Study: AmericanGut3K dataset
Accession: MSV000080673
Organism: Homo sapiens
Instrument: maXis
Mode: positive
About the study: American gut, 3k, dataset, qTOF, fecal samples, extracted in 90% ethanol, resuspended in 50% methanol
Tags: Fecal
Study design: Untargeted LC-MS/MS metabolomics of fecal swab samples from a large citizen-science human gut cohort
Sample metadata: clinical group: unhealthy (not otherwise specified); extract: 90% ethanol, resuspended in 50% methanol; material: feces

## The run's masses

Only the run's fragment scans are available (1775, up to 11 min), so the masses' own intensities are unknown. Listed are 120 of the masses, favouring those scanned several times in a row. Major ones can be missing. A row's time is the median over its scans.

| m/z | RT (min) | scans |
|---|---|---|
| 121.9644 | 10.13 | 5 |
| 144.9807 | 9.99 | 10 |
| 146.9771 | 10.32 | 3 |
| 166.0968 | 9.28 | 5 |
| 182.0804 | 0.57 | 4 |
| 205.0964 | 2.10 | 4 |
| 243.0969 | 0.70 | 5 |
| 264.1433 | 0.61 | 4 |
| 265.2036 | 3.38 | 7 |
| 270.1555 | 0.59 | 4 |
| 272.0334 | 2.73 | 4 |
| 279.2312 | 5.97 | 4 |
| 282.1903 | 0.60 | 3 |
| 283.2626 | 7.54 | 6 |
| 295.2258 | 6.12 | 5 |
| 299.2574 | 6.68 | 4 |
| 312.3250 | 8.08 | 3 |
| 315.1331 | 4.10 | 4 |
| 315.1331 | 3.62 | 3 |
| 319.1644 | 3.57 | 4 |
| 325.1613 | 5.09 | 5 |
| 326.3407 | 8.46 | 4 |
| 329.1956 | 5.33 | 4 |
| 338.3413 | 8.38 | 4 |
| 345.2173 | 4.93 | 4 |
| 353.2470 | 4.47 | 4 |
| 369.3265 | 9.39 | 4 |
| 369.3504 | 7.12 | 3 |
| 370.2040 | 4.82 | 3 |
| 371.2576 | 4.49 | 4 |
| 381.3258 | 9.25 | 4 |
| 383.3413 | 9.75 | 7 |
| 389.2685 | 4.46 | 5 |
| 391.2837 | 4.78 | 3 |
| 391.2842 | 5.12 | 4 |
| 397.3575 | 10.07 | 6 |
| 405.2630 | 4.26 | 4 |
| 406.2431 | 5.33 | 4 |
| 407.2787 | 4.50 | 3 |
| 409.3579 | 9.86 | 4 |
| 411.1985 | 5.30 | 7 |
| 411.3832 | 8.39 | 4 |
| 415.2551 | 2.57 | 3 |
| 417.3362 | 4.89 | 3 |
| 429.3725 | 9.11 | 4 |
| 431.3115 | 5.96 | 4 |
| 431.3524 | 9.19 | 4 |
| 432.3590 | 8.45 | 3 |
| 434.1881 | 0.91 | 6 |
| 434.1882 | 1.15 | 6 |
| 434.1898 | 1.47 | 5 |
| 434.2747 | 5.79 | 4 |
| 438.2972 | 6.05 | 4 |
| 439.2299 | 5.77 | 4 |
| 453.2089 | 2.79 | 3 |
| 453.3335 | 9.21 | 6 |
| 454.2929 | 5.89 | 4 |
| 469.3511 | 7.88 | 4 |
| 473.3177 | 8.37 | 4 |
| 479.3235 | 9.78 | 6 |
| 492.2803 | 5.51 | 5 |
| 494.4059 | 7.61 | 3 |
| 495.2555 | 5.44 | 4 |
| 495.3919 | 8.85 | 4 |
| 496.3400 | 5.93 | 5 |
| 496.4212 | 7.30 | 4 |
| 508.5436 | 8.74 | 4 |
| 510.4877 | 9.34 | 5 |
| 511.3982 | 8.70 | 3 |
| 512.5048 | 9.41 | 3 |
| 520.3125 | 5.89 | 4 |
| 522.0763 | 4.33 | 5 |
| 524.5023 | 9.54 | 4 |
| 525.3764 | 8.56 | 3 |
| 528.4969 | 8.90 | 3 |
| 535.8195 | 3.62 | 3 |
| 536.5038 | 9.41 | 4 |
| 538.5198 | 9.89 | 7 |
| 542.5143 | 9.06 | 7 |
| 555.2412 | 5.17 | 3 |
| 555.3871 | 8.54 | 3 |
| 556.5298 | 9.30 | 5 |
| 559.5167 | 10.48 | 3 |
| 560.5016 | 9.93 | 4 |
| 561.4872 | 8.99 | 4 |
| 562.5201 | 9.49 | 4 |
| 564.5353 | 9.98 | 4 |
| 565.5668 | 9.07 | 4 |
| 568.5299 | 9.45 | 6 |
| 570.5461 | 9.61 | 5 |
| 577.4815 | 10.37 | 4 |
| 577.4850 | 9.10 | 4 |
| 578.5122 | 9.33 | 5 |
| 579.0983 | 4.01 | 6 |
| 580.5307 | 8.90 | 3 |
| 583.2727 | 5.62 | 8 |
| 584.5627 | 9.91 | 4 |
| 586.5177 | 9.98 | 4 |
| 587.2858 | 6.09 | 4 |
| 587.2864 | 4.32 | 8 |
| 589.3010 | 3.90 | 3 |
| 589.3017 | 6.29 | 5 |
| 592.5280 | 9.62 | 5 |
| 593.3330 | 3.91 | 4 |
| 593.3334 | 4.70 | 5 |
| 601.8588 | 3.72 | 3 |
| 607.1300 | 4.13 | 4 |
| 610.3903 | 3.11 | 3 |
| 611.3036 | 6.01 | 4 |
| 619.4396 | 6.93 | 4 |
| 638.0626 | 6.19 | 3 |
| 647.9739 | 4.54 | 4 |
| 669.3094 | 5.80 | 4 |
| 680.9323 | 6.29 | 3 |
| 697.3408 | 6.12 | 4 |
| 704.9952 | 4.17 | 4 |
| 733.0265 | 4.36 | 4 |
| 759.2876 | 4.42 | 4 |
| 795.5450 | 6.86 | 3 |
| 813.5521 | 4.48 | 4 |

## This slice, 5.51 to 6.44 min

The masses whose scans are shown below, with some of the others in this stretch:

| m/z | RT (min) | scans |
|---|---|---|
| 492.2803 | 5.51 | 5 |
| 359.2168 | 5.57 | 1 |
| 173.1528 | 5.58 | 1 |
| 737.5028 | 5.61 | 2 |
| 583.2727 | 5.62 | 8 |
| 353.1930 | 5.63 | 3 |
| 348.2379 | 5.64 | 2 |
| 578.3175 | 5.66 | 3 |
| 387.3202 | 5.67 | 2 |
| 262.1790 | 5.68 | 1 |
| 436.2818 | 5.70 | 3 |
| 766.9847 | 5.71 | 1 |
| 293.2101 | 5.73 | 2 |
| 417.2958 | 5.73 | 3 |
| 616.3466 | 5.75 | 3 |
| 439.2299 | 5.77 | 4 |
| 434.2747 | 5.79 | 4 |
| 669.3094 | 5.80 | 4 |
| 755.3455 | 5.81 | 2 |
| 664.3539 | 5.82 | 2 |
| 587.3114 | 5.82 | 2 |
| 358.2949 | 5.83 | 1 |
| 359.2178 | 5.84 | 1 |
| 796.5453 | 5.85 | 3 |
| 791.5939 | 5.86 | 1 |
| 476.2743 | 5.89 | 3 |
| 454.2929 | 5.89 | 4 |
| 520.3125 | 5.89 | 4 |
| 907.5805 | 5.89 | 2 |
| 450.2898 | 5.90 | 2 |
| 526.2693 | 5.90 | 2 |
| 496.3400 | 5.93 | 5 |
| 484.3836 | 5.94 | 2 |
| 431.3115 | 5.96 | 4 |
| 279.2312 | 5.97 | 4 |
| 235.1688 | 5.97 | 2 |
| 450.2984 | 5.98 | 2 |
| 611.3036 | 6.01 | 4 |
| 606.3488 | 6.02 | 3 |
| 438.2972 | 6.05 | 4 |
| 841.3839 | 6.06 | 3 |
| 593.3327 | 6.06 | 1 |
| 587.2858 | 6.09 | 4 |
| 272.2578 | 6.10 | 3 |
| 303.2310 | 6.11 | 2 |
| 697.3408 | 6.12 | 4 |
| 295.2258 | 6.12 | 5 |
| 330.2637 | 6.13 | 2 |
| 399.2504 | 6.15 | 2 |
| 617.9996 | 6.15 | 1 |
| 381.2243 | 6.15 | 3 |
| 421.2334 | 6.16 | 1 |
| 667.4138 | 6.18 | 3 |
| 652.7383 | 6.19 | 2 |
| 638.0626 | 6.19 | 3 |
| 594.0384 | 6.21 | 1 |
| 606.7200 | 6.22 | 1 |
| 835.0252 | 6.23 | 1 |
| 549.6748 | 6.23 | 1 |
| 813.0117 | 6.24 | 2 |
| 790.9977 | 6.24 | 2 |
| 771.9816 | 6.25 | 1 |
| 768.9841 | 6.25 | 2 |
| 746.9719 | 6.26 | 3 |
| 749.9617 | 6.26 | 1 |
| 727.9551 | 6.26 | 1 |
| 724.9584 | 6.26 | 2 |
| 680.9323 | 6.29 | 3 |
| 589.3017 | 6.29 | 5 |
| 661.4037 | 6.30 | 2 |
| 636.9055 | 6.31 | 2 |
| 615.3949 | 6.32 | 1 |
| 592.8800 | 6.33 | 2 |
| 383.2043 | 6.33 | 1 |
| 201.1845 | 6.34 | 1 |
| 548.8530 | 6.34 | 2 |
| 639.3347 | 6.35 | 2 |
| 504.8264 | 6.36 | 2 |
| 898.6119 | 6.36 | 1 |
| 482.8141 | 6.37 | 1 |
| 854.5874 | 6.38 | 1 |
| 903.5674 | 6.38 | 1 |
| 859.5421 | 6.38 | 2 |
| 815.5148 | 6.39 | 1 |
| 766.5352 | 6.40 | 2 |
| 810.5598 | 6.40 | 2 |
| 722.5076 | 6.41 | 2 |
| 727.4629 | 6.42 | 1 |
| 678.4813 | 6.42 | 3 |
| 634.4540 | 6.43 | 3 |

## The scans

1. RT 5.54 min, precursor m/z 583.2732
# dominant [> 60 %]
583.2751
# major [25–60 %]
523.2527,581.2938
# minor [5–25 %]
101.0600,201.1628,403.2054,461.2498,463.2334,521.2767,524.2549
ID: Tentative composition C27H44NaO12+. This scan alone may not settle the call.

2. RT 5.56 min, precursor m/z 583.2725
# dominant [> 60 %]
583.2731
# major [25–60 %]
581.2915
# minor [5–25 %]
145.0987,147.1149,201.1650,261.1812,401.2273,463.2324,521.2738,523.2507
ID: Tentative composition C27H44NaO12+.
Peak assignments:
- 583.2731 C27H44NaO12+ (precursor)
- 523.2507 C25H40NaO10+
- 521.2738 C26H42NaO9+
- 401.2273 C22H34NaO5+
- 261.1812 C15H26NaO2+

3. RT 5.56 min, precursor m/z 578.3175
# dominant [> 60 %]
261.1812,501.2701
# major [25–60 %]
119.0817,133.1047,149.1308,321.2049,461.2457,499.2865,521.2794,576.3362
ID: Tentative composition C27H48NO12+. This scan alone may not settle the call.
Peak assignments:
- 521.2794 C24H43NO11+•
- 501.2701 C25H41O10+
- 499.2865 C26H43O9+
- 321.2049 C19H29O4+

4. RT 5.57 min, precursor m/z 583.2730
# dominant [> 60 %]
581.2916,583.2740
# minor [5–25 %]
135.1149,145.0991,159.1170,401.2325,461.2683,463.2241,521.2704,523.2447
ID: Tentative composition C27H44NaO12+. This scan alone may not settle the call.

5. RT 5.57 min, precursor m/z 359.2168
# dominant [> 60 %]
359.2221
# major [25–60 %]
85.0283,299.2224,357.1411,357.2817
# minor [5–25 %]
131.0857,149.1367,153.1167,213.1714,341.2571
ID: Low-mass fragments fit 131.0857 C10H11+, 85.0283 C4H5O2+. No confident formula. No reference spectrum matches.

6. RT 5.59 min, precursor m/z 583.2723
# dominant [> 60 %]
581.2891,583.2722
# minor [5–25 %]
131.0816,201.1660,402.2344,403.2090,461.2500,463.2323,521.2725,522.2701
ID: Tentative composition C27H44NaO12+.

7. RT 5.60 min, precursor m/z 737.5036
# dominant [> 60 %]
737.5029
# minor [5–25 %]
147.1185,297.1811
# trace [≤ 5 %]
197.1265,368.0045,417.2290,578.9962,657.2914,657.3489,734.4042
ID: Tentative composition C36H74NaO13+. Another ion of the same compound would help confirm this.

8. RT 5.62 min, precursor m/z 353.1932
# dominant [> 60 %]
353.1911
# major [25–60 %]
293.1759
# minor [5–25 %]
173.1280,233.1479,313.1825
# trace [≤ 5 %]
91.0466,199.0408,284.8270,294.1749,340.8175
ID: Tentative composition C17H30NaO6+.

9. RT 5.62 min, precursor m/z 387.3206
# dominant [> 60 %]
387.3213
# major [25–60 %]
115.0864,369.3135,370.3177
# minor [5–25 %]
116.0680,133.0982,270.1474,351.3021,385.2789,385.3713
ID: Tentative composition C21H43N2O4+. This scan alone may not settle the call.

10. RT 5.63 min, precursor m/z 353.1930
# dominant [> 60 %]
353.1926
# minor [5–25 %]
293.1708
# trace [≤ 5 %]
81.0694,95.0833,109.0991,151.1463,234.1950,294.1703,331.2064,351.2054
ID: Tentative composition C17H30NaO6+.
Peak assignments:
- 353.1926 C17H30NaO6+ (precursor)
- 293.1708 C15H26NaO4+
- 81.0694 C6H9+

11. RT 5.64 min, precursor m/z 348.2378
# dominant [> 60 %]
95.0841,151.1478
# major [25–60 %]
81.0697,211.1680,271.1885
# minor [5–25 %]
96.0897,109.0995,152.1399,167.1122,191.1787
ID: Likely formula C17H30O6 ([M+NH4]+, ion C17H34NO6+). This scan alone may not settle the call.
Peak assignments:
- 271.1885 C15H27O4+
- 211.1680 C13H23O2+
- 191.1787 C14H23+
- 151.1478 C11H19+
- 81.0697 C6H9+

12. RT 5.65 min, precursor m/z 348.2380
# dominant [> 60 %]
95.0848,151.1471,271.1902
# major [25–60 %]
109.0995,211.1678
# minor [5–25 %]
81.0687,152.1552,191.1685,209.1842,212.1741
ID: Likely formula C17H30O6 ([M+NH4]+, ion C17H34NO6+). Class: Carboxylic acids and derivatives.
Peak assignments:
- 271.1902 C15H27O4+
- 211.1678 C13H23O2+
- 151.1471 C11H19+
- 95.0848 C7H11+
- 81.0687 C6H9+
Ranked candidates for C17H30O6 [M+NH4]+:
- 0.13 (3,7-diacetyloxy-2,8-dimethylnonan-5-yl) acetate, CC(=O)OC(CC(OC(C)=O)C(C)C)CC(OC(C)=O)C(C)C
- 0.11 CCCCCCCCC(OC(C)=O)C(COC(C)=O)OC(C)=O (in silico)
- 0.76 something else

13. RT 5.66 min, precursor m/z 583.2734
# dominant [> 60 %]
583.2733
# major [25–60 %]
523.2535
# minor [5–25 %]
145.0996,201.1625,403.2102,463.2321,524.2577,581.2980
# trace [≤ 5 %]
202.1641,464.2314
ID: Likely formula C27H44O12 ([M+Na]+, ion C27H44NaO12+).
Peak assignments:
- 583.2733 C27H44NaO12+ (precursor)
- 403.2102 C21H32NaO6+
- 201.1625 C15H21+

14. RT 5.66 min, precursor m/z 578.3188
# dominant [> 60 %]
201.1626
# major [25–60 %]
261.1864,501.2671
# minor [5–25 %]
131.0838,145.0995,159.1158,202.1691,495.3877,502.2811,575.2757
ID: Comes out with scan 13, and the two masses fit one molecule, C27H44O12, as [M+Na]+ there and [M+NH4]+ here. That would make the ion C27H48NO12+.
Peak assignments:
- 501.2671 C25H41O10+
- 201.1626 C15H21+
- 159.1158 C12H15+

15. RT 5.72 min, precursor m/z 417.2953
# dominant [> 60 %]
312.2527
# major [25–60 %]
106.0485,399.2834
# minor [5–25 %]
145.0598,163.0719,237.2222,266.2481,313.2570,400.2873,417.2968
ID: Likely formula C21H40N2O6 ([M+H]+, ion C21H41N2O6+). Class: Carboxylic acids and derivatives.
Peak assignments:
- 417.2968 C21H41N2O6+ (precursor)
- 399.2834 C21H39N2O5+
- 312.2527 C18H34NO3+
- 266.2481 C17H32NO+
- 237.2222 C16H29O+
- 163.0719 C5H11N2O4+
- 145.0598 C5H9N2O3+
Ranked candidates for C21H40N2O6 [M+H]+:
- 0.20 CCCCCCCCCCCCCC(O)CC(=O)NCC(=O)NC(CO)C(=O)O (in silico)
- 0.04 CC(C)CCCCCCCCCCC(O)CC(=O)NCC(=O)NC(CO)C(=O)O (in silico)
- 0.76 something else

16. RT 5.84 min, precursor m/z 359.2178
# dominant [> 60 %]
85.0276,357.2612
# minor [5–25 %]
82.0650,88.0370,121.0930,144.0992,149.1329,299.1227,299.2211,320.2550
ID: Tentative composition C17H31N2O6+.
Peak assignments:
- 149.1329 C11H17+
- 85.0276 C4H5O2+
- 82.0650 C5H8N+

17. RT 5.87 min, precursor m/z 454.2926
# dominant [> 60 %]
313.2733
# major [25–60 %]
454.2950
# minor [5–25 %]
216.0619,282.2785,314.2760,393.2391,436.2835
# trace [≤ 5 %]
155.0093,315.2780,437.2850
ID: Lipid: LPE 16:0 (C21H44NO7P, [M+H]+).
Peak assignments:
- 454.2950 C21H45NO7P+ (precursor)
- 436.2835 C21H43NO6P+
- 393.2391 C19H38O6P+
- 313.2733 C19H37O3+
- 282.2785 C18H36NO+
- 216.0619 C5H15NO6P+

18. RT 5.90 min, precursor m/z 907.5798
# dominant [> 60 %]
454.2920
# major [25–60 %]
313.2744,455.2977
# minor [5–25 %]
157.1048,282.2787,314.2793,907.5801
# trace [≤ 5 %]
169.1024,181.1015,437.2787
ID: Elutes with scan 17, and the two masses fit one molecule, C21H44NO7P, as [M+H]+ there and [2M+H]+ here. That would make the ion C42H89N2O14P2+.
Peak assignments:
- 907.5801 C42H89N2O14P2+ (precursor)
- 282.2787 C18H36NO+

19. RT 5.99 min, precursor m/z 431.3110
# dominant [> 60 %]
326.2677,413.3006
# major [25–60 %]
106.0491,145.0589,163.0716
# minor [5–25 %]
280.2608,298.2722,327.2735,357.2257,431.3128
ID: Likely formula C22H42N2O6 ([M+H]+, ion C22H43N2O6+). Class: Carboxylic acids and derivatives.
Peak assignments:
- 431.3128 C22H43N2O6+ (precursor)
- 413.3006 C22H41N2O5+
- 357.2257 C19H33O6+
- 326.2677 C19H36NO3+
- 298.2722 C18H36NO2+
- 163.0716 C5H11N2O4+
- 106.0491 C3H8NO3+
Ranked candidates for C22H42N2O6 [M+H]+:
- 0.46 N-3-hydroxy-13-methyl-hexadecanoyl glycyl-serine, CC(C)CCCCCCCCCCCC(O)CC(=O)NCC(=O)NC(CO)C(=O)O
- 0.04 CCCCCCCCCCCCCCC(O)CC(=O)NCC(=O)NC(CO)C(=O)O (in silico)
- 0.50 something else

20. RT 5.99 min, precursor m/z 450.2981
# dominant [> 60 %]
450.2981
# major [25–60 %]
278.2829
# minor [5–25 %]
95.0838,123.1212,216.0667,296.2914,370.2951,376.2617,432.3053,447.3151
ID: Tentative composition C22H45NO6P+. This scan alone may not settle the call.

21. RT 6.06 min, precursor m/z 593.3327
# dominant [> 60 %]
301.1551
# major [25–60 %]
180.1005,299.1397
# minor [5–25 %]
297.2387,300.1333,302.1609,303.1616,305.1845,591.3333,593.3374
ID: Likely formula C33H44N4O6 ([M+H]+, ion C33H45N4O6+). Class: Tetrapyrroles and derivatives.
Peak assignments:
- 305.1845 C17H25N2O3+
- 301.1551 C17H21N2O3+
- 300.1333 C16H18N3O3+
- 299.1397 C17H19N2O3+

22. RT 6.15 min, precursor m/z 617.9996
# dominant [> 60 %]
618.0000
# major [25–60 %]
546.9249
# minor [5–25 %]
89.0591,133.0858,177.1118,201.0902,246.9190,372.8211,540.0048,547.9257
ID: Reads as inorganic or metal-containing ion.

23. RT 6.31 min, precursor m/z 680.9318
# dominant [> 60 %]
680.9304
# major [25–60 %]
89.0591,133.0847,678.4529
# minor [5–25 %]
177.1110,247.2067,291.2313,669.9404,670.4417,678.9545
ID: Low-mass fragments fit 89.0591 C4H9O2+. No confident formula. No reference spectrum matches.

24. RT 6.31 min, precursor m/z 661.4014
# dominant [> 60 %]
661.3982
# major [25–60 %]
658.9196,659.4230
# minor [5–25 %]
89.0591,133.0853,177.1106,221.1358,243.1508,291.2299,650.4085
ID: Tentative composition C30H61O15+.

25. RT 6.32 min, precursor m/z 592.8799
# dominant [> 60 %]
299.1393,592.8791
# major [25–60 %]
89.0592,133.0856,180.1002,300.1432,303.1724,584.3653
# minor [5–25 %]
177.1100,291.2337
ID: Low-mass fragments fit 89.0592 C4H9O2+. No confident formula. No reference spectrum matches.

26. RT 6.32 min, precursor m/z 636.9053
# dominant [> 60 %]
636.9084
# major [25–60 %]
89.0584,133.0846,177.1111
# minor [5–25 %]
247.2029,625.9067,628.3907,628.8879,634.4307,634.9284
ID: No confident formula. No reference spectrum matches.

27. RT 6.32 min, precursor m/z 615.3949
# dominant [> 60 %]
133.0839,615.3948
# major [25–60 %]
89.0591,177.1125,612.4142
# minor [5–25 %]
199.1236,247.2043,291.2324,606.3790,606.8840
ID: Tentative composition C29H59O13+. This scan alone may not settle the call.

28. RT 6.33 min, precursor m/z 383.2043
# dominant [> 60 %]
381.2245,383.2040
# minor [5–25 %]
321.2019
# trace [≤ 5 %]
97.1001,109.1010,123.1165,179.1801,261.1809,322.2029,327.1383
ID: Composition C18H32NaO7+; not identified further.

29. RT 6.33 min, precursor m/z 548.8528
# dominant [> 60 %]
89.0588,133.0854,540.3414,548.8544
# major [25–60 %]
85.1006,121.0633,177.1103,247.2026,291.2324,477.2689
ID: Low-mass fragments fit 89.0588 C4H9O2+, 85.1006 C6H13+. No confident formula. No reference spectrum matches.

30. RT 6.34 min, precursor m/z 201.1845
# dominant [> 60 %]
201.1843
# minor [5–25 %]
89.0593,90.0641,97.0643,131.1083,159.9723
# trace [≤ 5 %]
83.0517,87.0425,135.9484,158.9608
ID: Likely formula C12H24O2 ([M+H]+, ion C12H25O2+).

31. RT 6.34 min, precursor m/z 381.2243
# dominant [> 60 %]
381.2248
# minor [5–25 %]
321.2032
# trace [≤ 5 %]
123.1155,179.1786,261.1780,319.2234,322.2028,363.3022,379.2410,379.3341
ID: Tentative composition C19H34NaO6+.
Peak assignments:
- 381.2248 C19H34NaO6+ (precursor)
- 321.2032 C17H30NaO4+
- 319.2234 C18H32NaO3+
- 179.1786 C13H23+
- 123.1155 C9H15+

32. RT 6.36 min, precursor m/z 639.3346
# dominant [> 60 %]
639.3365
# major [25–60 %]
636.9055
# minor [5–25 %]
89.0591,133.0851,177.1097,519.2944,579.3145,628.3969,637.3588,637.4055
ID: Tentative composition C31H52NaO12+. This scan alone may not settle the call.

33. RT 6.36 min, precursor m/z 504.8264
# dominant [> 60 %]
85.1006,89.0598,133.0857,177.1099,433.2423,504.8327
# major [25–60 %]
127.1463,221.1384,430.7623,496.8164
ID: Low-mass fragments fit 89.0598 C4H9O2+, 85.1006 C6H13+. No confident formula. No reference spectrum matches.

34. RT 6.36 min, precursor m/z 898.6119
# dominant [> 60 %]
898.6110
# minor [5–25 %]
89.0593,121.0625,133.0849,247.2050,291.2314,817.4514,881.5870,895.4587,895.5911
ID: Likely formula C45H84O16 ([M+NH4]+, ion C45H88NO16+).
Peak assignments:
- 898.6110 C45H88NO16+ (precursor)
- 881.5870 C45H85O16+
- 291.2314 C19H31O2+
- 247.2050 C17H27O+
- 133.0849 C6H13O3+
- 89.0593 C4H9O2+
Ranked candidates for C45H84O16 [M+NH4]+:
- 0.43 CCCCCCCCCc1ccc(OCCOCCOCCOCCOCCOCCOCCOCCOCCOCCOCCOCCOCCOCCOCCO)cc1
- 0.04 CCCCCCCCCc1ccccc1OCCOCCOCCOCCOCCOCCOCCOCCOCCOCCOCCOCCOCCOCCOCCO
- 0.53 something else

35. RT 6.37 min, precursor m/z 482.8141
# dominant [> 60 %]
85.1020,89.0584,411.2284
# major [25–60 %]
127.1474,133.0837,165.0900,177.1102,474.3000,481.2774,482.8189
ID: Low-mass fragments fit 127.1474 C9H19+, 89.0584 C4H9O2+, 85.1020 C6H13+. No confident formula. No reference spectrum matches.

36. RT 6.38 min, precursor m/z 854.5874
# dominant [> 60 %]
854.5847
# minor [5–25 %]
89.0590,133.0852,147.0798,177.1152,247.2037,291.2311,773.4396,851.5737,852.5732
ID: Tentative composition C43H84NO15+. This scan alone may not settle the call.
Peak assignments:
- 854.5847 C43H84NO15+ (precursor)
- 291.2311 C19H31O2+
- 247.2037 C17H27O+
- 177.1152 C11H15NO+•
- 147.0798 C10H11O+
- 133.0852 C6H13O3+
- 89.0590 C4H9O2+

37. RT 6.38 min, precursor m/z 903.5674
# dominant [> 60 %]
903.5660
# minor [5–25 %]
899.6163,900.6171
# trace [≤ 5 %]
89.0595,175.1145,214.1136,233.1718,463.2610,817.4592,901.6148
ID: Elutes with scan 34, and the two masses fit one molecule, C45H84O16, as [M+NH4]+ there and [M+Na]+ here. That would make the ion C45H84NaO16+.

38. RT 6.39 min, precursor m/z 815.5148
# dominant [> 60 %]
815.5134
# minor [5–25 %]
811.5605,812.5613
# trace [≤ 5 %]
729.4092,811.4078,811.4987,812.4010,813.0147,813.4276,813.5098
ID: Tentative composition C41H76NaO14+. Another ion of the same compound would help confirm this.

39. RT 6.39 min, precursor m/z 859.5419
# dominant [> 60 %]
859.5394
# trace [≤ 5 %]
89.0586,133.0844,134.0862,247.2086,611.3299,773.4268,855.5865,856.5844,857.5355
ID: Tentative composition C43H80NaO15+. Another ion of the same compound would help confirm this.

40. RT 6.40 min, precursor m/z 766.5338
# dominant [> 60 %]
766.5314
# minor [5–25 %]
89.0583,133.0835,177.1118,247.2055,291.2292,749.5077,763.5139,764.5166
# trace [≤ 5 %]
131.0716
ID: Tentative composition C39H76NO13+.

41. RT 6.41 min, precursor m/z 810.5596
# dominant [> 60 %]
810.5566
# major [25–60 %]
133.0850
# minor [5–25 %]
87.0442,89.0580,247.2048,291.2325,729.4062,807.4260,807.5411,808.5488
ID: Likely formula C41H76O14 ([M+NH4]+, ion C41H80NO14+).

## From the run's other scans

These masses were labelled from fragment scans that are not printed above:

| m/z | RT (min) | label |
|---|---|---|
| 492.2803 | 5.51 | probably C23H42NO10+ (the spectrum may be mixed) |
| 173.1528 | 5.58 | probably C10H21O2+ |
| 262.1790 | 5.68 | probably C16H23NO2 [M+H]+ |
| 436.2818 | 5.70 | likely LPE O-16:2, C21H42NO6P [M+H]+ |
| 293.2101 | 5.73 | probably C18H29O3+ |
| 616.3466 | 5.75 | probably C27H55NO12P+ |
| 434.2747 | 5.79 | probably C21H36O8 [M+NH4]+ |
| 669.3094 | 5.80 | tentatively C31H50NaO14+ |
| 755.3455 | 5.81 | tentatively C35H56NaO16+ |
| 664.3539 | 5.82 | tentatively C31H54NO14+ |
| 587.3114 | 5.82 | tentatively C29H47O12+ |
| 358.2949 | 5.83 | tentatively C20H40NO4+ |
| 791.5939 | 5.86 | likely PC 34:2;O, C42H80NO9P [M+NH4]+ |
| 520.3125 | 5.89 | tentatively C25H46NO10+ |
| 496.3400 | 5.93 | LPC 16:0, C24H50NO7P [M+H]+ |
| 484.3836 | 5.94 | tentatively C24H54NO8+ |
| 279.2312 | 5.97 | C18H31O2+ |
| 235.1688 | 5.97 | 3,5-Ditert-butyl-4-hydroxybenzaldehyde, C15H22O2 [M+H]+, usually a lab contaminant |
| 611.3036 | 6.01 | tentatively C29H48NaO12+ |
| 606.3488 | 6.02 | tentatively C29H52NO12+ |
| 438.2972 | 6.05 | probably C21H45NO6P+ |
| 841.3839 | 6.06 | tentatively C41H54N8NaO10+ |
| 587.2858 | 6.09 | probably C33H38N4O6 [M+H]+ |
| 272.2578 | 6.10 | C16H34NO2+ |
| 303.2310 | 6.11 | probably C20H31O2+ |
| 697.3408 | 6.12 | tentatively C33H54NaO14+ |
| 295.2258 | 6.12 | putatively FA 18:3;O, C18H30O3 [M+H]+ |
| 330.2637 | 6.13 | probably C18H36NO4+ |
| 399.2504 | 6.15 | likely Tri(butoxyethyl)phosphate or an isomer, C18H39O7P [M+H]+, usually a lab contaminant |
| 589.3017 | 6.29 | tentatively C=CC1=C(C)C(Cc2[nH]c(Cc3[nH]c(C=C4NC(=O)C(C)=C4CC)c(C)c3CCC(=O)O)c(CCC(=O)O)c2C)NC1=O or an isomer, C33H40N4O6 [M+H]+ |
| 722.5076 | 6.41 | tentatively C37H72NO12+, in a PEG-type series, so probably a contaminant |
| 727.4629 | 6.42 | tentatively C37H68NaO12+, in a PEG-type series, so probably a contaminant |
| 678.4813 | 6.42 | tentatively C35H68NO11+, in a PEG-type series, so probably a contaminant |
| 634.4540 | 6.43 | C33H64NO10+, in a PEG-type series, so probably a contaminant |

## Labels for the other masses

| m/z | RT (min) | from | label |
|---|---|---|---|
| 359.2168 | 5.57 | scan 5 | not assigned |
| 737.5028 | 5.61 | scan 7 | tentatively C36H74NaO13+ |
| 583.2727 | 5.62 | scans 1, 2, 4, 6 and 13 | probably C27H44O12 [M+Na]+ |
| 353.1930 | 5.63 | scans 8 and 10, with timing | probably [M+Na]+ of the molecule that gives 348.2379 (C17H30O6) |
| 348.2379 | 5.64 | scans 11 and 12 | probably C17H30O6 [M+NH4]+ |
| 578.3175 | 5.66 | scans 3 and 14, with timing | probably [M+NH4]+ of the molecule that gives 583.2727 (C27H44O12) |
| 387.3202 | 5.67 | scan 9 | tentatively C21H43N2O4+ |
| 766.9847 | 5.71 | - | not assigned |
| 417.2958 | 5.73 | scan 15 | probably C21H40N2O6 [M+H]+ |
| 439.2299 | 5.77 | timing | probably [M+Na]+ of the molecule that gives 434.2747 (C21H36O8) |
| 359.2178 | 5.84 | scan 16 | tentatively C17H31N2O6+ |
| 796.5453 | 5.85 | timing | probably [M+Na]+ of the molecule that gives 791.5939 (likely PC 34:2;O) |
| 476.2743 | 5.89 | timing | probably [M+Na]+ of the molecule that gives 454.2929 (LPE 16:0) |
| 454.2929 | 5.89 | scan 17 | LPE 16:0, C21H44NO7P [M+H]+ |
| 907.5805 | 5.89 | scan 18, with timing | probably [2M+H]+ of the molecule that gives 454.2929 (LPE 16:0) |
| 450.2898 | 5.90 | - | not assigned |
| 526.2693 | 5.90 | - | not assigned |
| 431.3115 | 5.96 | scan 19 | probably C22H42N2O6 [M+H]+ |
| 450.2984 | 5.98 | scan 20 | tentatively C22H45NO6P+ |
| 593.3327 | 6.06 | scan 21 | probably C33H44N4O6 [M+H]+ |
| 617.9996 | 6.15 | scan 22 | probably an inorganic or metal-containing ion |
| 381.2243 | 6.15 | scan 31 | tentatively C19H34NaO6+ |
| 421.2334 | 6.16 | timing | probably [M+Na]+ of the molecule that gives 399.2504 (likely Tri(butoxyethyl)phosphate or an isomer), usually a lab contaminant |
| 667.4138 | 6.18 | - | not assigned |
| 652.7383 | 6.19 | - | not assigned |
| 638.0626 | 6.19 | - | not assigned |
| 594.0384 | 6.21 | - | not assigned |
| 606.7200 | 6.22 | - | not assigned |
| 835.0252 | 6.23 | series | probably an ethoxylated polymer, one of a series 44.026 Da apart in neutral mass |
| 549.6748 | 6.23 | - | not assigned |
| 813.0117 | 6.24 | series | probably an ethoxylated polymer, one of a series 44.026 Da apart in neutral mass |
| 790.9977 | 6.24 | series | probably an ethoxylated polymer, one of a series 44.026 Da apart in neutral mass |
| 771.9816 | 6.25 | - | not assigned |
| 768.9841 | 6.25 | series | probably an ethoxylated polymer, one of a series 44.026 Da apart in neutral mass |
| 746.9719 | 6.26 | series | probably an ethoxylated polymer, one of a series 44.026 Da apart in neutral mass |
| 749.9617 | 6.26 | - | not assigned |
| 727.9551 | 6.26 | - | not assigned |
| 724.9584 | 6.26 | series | probably an ethoxylated polymer, one of a series 44.026 Da apart in neutral mass |
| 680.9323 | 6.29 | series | probably an ethoxylated polymer, one of a series 44.026 Da apart in neutral mass |
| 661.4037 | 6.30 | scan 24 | tentatively C30H61O15+ |
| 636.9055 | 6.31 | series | probably an ethoxylated polymer, one of a series 44.026 Da apart in neutral mass |
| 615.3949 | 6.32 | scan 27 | tentatively C29H59O13+ |
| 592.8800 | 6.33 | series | probably an ethoxylated polymer, one of a series 44.026 Da apart in neutral mass |
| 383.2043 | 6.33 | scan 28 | probably C18H32NaO7+ |
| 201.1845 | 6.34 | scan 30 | probably C12H24O2 [M+H]+ |
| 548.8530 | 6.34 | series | probably an ethoxylated polymer, one of a series 44.026 Da apart in neutral mass |
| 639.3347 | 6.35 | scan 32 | tentatively C31H52NaO12+ |
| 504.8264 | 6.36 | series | probably an ethoxylated polymer, one of a series 44.026 Da apart in neutral mass |
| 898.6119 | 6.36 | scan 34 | probably C45H84O16 [M+NH4]+, in a PEG-type series, so probably a contaminant |
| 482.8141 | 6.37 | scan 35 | not assigned |
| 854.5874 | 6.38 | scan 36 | tentatively C43H84NO15+, in a PEG-type series, so probably a contaminant |
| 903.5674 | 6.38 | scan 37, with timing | probably [M+Na]+ of the molecule that gives 898.6119 (C45H84O16), in a PEG-type series, so probably a contaminant |
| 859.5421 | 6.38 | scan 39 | tentatively C43H80NaO15+, in a PEG-type series, so probably a contaminant |
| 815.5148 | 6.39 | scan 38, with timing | probably [M+Na]+ of the molecule that gives 810.5598 (C41H76O14), in a PEG-type series, so probably a contaminant |
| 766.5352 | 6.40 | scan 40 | tentatively C39H76NO13+, in a PEG-type series, so probably a contaminant |
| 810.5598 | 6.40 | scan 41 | probably C41H76O14 [M+NH4]+, in a PEG-type series, so probably a contaminant |

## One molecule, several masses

- At 5.62 min, 2 masses probably come from one molecule, C27H44O12: 583.2727 [M+Na]+ and 578.3175 [M+NH4]+.
- At 5.64 min, 2 masses probably come from one molecule, C17H30O6: 348.2379 [M+NH4]+ and 353.1930 [M+Na]+.
- At 5.79 min, 2 masses probably come from one molecule, C21H36O8: 434.2747 [M+NH4]+ and 439.2299 [M+Na]+.
- At 5.86 min, 2 masses probably come from one molecule, likely PC 34:2;O (C42H80NO9P): 791.5939 [M+NH4]+ and 796.5453 [M+Na]+.
- At 5.89 min, 3 masses probably come from one molecule, LPE 16:0 (C21H44NO7P): 454.2929 [M+H]+, 476.2743 [M+Na]+ and 907.5805 [2M+H]+.
- At 6.15 min, 2 masses probably come from one molecule, likely Tri(butoxyethyl)phosphate or an isomer (C18H39O7P), usually a lab contaminant: 399.2504 [M+H]+ and 421.2334 [M+Na]+.
- At 6.36 min, 2 masses probably come from one molecule, C45H84O16, in a PEG-type series, so probably a contaminant: 898.6119 [M+NH4]+ and 903.5674 [M+Na]+.
- At 6.40 min, 2 masses probably come from one molecule, C41H76O14, in a PEG-type series, so probably a contaminant: 810.5598 [M+NH4]+ and 815.5148 [M+Na]+.